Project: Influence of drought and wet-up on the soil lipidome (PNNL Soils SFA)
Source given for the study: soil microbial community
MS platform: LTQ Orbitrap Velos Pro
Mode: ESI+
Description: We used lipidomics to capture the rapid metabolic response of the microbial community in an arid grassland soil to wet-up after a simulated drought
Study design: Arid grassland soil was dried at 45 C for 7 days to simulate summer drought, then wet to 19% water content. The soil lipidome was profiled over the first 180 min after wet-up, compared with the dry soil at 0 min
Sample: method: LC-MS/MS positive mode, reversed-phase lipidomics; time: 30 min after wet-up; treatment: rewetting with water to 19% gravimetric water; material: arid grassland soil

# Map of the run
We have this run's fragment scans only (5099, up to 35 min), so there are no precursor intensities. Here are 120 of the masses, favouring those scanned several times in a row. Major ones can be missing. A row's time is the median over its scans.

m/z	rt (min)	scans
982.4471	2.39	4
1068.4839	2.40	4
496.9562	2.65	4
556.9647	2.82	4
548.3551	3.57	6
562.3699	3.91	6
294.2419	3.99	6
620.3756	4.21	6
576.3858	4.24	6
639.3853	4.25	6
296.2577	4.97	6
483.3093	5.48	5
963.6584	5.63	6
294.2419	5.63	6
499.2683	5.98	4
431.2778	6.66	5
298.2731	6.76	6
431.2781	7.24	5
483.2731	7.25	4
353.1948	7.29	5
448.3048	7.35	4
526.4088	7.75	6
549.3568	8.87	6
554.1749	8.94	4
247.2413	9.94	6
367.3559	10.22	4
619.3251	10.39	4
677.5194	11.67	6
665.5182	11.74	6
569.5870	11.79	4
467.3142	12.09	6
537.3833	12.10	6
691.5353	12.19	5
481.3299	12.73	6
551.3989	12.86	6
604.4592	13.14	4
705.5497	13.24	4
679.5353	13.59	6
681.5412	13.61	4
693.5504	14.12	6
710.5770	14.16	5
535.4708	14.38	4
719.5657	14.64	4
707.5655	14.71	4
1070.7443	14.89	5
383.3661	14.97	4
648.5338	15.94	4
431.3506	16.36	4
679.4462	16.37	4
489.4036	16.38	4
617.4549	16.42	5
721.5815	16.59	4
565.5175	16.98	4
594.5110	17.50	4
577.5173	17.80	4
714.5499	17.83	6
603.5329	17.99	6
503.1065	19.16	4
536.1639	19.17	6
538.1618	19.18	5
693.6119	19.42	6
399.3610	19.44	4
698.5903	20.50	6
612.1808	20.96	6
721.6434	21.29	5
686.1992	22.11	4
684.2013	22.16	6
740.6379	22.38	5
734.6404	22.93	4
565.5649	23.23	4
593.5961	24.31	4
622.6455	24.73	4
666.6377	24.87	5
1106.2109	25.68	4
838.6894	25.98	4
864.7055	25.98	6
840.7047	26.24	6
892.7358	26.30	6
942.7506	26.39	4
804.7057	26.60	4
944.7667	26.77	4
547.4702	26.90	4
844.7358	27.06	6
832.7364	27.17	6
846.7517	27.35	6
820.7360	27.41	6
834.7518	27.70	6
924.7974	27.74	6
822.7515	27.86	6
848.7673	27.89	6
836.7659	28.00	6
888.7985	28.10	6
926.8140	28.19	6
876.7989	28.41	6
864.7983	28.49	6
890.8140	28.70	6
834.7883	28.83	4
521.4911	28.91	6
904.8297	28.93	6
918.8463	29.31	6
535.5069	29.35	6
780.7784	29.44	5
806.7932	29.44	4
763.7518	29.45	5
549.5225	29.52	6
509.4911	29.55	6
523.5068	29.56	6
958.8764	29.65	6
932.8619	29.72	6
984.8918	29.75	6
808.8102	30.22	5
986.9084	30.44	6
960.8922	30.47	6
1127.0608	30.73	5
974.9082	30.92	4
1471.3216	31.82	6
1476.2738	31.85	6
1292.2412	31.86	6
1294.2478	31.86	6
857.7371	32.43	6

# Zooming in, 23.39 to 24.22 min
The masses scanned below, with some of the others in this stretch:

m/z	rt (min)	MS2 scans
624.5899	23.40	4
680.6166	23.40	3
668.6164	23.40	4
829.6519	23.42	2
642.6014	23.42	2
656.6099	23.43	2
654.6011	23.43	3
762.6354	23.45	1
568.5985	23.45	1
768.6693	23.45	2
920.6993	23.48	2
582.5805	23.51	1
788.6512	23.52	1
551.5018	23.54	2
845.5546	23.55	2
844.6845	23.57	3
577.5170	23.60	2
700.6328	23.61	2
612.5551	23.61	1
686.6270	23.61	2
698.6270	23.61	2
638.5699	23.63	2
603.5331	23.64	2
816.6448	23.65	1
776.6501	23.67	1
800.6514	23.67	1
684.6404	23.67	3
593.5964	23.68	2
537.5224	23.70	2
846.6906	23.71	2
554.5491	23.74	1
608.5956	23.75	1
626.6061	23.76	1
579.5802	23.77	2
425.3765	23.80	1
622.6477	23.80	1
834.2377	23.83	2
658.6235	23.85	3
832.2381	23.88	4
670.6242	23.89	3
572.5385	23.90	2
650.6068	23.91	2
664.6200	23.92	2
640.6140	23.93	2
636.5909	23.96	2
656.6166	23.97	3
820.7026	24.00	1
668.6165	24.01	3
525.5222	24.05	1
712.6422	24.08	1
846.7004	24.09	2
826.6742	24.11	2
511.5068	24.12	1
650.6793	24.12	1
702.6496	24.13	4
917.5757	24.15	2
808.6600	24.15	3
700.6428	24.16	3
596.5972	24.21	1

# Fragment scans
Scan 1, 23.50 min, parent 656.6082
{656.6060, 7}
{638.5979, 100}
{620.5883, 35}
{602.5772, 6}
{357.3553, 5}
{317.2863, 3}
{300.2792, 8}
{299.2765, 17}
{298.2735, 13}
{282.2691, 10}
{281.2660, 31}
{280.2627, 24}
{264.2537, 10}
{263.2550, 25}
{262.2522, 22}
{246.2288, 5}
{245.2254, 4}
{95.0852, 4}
Ion formula probably C40H80NO5+. What was isolated is the M+2 isotope of that ion.

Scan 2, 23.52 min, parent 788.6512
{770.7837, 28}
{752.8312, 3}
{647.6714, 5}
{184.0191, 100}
Ion formula probably C45H91NO7P+. This scan alone may not settle the call. Some main peaks are unassigned, so the spectrum may be mixed.

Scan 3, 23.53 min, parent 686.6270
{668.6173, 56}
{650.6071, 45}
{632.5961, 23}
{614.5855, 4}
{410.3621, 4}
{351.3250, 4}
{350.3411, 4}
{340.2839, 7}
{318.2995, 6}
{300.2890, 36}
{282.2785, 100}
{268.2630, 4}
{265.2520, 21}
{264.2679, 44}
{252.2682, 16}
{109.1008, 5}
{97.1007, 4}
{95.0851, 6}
Tentatively the lipid Cer 41:0;O5 (C41H83NO6, [M+H]+). (p = 0.78).
Peak assignments: 95.0851 C7H11+; 109.1008 C8H13+; 252.2682 C17H34N+; 264.2679 C18H34N+; 265.2520 C18H33O+; 282.2785 C18H36NO+; 300.2890 C18H38NO2+; 318.2995 C18H40NO3+; 340.2839 C20H38NO3+; 350.3411 C23H44NO+; 632.5961 C41H78NO3+; 650.6071 C41H80NO4+; 668.6173 C41H82NO5+

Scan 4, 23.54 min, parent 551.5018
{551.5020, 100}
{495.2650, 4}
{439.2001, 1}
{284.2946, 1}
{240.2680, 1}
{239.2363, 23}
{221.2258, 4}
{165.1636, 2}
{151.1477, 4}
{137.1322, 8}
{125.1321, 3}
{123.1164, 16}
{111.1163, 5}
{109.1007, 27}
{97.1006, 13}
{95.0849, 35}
Composition C35H67O4+; not identified further. (p = 1.00). Likely class: Glycerolipids.
Peak assignments: 95.0849 C7H11+; 97.1006 C7H13+; 109.1007 C8H13+; 111.1163 C8H15+; 123.1164 C9H15+; 125.1321 C9H17+; 137.1322 C10H17+; 151.1477 C11H19+; 165.1636 C12H21+; 221.2258 C16H29+; 239.2363 C16H31O+; 551.5020 C35H67O4+ precursor

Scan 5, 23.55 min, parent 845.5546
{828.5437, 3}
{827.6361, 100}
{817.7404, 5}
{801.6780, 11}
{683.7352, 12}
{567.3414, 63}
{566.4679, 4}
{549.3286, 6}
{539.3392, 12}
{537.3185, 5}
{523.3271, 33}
Ion formula probably C53H73N4O5+. This scan alone may not settle the call.

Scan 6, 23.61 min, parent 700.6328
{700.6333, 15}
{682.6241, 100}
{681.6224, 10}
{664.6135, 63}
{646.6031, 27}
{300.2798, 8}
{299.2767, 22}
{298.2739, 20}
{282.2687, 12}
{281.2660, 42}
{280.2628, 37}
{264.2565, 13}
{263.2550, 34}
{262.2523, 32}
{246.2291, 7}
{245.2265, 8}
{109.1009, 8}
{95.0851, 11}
Ion formula probably C42H84NO6+. What was isolated is the M+2 isotope of that ion.

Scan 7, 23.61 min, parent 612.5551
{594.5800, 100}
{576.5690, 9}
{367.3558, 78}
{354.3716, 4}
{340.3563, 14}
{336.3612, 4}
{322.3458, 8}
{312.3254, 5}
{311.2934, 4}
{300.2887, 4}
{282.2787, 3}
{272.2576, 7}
Likely inorganic or metal-containing ion. This scan alone may not settle the call. (p = 0.78)

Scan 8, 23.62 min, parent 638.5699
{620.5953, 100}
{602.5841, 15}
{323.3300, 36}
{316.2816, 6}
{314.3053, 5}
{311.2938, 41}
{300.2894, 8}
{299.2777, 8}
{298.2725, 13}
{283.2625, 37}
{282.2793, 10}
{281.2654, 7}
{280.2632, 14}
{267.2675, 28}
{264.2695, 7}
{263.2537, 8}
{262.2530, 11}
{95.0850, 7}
Ion formula probably C39H76NO5+. (p = 0.80).
Peak assignments: 95.0850 C7H11+; 262.2530 C18H32N+; 267.2675 C18H35O+; 280.2632 C18H34NO+; 282.2793 C18H36NO+; 283.2625 C18H35O2+; 298.2725 C18H36NO2+; 300.2894 C18H38NO2+; 311.2938 C20H39O2+; 314.3053 C19H40NO2+; 323.3300 C22H43O+

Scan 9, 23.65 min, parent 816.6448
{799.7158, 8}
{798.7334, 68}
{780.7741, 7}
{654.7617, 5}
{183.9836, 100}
Ion formula probably C46H91NO8P+. Some main peaks are unassigned, so the spectrum may be mixed.

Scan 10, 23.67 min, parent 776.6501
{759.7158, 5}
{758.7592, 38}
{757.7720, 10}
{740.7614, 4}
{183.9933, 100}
Ion formula probably C44H91NO7P+. This scan alone may not settle the call.

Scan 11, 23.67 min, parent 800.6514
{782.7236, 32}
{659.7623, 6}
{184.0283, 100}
Ion formula probably C46H91NO7P+. This scan alone may not settle the call. (p = 0.70).
Peak assignments: 184.0283 C8H9O3P+•

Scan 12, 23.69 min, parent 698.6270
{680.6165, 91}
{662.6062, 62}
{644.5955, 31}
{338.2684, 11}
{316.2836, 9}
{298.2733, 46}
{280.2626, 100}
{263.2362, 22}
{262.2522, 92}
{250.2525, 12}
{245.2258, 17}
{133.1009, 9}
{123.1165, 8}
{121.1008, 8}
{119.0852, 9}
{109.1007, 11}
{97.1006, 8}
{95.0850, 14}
Ion C42H84NO6+, likely [M+H]+ of C42H83NO6; structure open. (p = 0.99). Likely class: Sphingolipids.
Peak assignments: 95.0850 C7H11+; 97.1006 C7H13+; 109.1007 C8H13+; 119.0852 C9H11+; 121.1008 C9H13+; 123.1165 C9H15+; 133.1009 C10H13+; 245.2258 C18H29+; 250.2525 C17H32N+; 262.2522 C18H32N+; 263.2362 C18H31O+; 280.2626 C18H34NO+; 298.2733 C18H36NO2+; 316.2836 C18H38NO3+; 338.2684 C20H36NO3+; 644.5955 C42H78NO3+; 662.6062 C42H80NO4+; 680.6165 C42H82NO5+

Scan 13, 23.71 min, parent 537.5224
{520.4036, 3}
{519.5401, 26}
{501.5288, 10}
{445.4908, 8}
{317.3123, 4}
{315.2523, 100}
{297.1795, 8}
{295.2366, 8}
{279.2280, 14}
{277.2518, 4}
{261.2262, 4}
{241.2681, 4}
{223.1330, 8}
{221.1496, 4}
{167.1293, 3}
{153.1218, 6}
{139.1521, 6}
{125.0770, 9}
Ion formula probably C35H69O3+. This scan alone may not settle the call. Some main peaks are unassigned, so the spectrum may be mixed.

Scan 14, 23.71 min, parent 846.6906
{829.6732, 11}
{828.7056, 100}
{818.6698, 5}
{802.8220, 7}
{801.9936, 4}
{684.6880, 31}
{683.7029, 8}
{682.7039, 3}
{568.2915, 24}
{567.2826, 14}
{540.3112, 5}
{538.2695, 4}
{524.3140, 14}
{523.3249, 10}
Ion formula probably C48H97NO8P+. This scan alone may not settle the call. Some main peaks are unassigned, so the spectrum may be mixed.

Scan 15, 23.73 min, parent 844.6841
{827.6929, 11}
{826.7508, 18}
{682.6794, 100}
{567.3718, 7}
Ion formula probably C48H94NO10+. (p = 0.70)

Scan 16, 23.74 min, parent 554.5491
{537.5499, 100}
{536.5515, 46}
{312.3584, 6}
Ion formula probably C35H72NO3+.

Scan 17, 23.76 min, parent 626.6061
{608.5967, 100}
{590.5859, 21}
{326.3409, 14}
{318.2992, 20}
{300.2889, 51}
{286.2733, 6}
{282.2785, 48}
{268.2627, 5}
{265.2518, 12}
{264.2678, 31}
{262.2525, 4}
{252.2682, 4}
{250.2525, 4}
Tentatively the lipid Cer 39:0;O3 (C39H79NO4, [M+H]+). (p = 0.61).
Peak assignments: 252.2682 C17H34N+; 262.2525 C18H32N+; 264.2678 C18H34N+; 265.2518 C18H33O+; 268.2627 C17H34NO+; 282.2785 C18H36NO+; 286.2733 C17H36NO2+; 300.2889 C18H38NO2+; 318.2992 C18H40NO3+; 326.3409 C21H44NO+; 590.5859 C39H76NO2+; 608.5967 C39H78NO3+

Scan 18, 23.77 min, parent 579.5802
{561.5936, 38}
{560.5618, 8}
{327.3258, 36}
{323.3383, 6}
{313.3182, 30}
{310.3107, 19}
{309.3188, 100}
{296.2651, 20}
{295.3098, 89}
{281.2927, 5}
Composition C37H75N2O2+; not identified further. This scan alone may not settle the call.

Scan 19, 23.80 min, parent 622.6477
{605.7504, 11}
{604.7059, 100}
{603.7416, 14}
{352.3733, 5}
Likely inorganic or metal-containing ion. This scan alone may not settle the call. (p = 0.78)

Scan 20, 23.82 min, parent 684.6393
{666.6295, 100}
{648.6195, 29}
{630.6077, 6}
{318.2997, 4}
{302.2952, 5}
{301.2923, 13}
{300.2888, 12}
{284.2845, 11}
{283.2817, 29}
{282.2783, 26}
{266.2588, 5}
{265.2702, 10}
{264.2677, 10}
Composition C42H84NO5+; not identified further. What was isolated is the M+2 isotope of that ion.

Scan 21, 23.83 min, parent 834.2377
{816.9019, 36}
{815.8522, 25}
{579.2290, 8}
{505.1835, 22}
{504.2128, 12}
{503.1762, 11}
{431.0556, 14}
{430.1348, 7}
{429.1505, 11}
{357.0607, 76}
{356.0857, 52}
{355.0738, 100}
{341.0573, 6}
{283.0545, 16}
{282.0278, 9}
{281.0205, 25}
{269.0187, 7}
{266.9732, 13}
Likely siloxane background ion. This scan alone may not settle the call. (p = 0.93)

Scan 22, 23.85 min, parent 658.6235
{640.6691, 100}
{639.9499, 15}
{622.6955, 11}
Composition C40H82NO5+; not identified further. What was isolated is the M+2 isotope of that ion.

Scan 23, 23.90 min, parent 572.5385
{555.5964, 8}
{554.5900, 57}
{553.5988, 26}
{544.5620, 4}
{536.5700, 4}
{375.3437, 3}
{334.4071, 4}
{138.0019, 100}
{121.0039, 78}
Composition C38H70NO2+; not identified further. This scan alone may not settle the call.

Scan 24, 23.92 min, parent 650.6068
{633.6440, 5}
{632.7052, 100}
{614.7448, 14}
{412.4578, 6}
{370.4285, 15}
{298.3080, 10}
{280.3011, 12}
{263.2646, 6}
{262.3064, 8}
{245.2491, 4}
Composition C41H80NO4+; not identified further. This scan alone may not settle the call. Some main peaks are unassigned, so the spectrum may be mixed.

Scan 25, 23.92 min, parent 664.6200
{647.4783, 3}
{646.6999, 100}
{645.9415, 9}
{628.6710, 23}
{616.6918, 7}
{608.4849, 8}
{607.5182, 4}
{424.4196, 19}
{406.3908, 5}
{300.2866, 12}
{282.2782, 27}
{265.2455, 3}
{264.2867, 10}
Composition C42H82NO4+; not identified further. This scan alone may not settle the call. Some main peaks are unassigned, so the spectrum may be mixed.

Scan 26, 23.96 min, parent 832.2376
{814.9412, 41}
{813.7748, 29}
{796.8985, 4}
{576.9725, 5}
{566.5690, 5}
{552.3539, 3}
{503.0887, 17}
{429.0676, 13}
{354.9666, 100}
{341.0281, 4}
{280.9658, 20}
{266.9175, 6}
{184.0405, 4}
Likely siloxane background ion. This scan alone may not settle the call. (p = 0.93)

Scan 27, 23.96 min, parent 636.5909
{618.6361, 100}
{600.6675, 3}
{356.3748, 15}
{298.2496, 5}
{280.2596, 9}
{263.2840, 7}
Composition C40H78NO4+; not identified further. This scan alone may not settle the call. Some main peaks are unassigned, so the spectrum may be mixed.

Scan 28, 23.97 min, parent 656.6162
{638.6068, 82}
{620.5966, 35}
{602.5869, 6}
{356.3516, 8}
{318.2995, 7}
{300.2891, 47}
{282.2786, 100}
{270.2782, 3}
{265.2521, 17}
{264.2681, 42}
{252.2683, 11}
Tentatively the lipid Cer 40:0;O4 (C40H81NO5, [M+H]+). (p = 0.55).
Peak assignments: 252.2683 C17H34N+; 264.2681 C18H34N+; 265.2521 C18H33O+; 282.2786 C18H36NO+; 300.2891 C18H38NO2+; 318.2995 C18H40NO3+; 356.3516 C22H46NO2+; 602.5869 C40H76NO2+; 620.5966 C40H78NO3+; 638.6068 C40H80NO4+

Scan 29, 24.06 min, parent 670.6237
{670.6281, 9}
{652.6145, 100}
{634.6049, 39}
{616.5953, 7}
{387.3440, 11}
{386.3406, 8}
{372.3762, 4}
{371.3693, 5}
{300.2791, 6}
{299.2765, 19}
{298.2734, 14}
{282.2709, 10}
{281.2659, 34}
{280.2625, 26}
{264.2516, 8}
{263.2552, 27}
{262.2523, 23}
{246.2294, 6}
Ion formula probably C41H82NO5+. What was isolated is the M+2 isotope of that ion.

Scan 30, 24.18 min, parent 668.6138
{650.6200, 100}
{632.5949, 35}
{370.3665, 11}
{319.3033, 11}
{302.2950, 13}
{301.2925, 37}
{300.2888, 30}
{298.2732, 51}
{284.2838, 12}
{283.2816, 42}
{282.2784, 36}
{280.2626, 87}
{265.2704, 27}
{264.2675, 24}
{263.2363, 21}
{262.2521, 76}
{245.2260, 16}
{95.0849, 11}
Ion formula probably C41H82NO5+. (p = 0.80).
Peak assignments: 95.0849 C7H11+; 245.2260 C18H29+; 262.2521 C18H32N+; 263.2363 C18H31O+; 264.2675 C18H34N+; 280.2626 C18H34NO+; 282.2784 C18H36NO+; 298.2732 C18H36NO2+; 300.2888 C18H38NO2+; 370.3665 C23H48NO2+; 632.5949 C41H78NO3+

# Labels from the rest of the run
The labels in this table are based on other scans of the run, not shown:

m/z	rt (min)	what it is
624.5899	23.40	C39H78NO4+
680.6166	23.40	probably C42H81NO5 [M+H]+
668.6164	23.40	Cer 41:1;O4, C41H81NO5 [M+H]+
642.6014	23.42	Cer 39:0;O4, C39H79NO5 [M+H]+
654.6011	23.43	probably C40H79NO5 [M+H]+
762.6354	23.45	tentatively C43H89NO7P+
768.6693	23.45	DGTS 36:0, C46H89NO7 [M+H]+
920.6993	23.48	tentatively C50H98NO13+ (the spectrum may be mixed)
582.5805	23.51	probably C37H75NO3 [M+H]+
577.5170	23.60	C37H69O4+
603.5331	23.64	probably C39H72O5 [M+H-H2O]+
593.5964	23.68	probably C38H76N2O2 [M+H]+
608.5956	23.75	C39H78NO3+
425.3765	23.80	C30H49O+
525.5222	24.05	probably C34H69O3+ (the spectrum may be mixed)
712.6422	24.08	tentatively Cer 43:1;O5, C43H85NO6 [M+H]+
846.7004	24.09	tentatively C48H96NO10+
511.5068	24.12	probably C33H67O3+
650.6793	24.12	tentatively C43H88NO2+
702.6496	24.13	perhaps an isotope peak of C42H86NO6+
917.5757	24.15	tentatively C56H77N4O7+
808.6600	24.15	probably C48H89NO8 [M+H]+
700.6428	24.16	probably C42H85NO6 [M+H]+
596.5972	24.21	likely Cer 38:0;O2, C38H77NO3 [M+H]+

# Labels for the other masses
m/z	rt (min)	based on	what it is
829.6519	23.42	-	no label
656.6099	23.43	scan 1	perhaps an isotope peak of C40H80NO5+
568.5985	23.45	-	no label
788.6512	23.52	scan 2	tentatively C45H91NO7P+ (the spectrum may be mixed)
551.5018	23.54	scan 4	C35H67O4+
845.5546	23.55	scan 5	tentatively C53H73N4O5+
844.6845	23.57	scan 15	tentatively C48H94NO10+
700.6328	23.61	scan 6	perhaps an isotope peak of C42H84NO6+
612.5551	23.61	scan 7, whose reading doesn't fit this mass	no label
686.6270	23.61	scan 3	tentatively Cer 41:0;O5, C41H83NO6 [M+H]+
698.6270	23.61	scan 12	probably C42H83NO6 [M+H]+
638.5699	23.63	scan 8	tentatively C39H76NO5+
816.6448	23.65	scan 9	tentatively C46H91NO8P+ (the spectrum may be mixed)
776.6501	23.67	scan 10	tentatively C44H91NO7P+
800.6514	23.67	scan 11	tentatively C46H91NO7P+
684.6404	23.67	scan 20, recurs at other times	perhaps an isotope peak of C42H84NO5+ (perhaps background, or a peak's tail)
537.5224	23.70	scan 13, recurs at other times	tentatively C35H69O3+ (the spectrum may be mixed) (perhaps background, or a peak's tail)
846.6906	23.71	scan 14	tentatively C48H97NO8P+ (the spectrum may be mixed)
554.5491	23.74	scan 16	tentatively C35H72NO3+
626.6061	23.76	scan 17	tentatively Cer 39:0;O3, C39H79NO4 [M+H]+
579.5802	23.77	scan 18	probably C37H75N2O2+
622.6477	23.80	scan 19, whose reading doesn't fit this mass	no label
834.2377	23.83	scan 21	probably a siloxane background ion
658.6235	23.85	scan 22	perhaps an isotope peak of C40H82NO5+
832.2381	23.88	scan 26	probably a siloxane background ion
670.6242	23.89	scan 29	perhaps an isotope peak of C41H82NO5+
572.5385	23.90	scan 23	probably C38H70NO2+
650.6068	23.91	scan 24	probably C41H80NO4+ (the spectrum may be mixed)
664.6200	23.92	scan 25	probably C42H82NO4+ (the spectrum may be mixed)
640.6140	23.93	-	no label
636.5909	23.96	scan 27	probably C40H78NO4+ (the spectrum may be mixed)
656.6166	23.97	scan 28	tentatively Cer 40:0;O4, C40H81NO5 [M+H]+
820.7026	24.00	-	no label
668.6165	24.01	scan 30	tentatively C41H82NO5+
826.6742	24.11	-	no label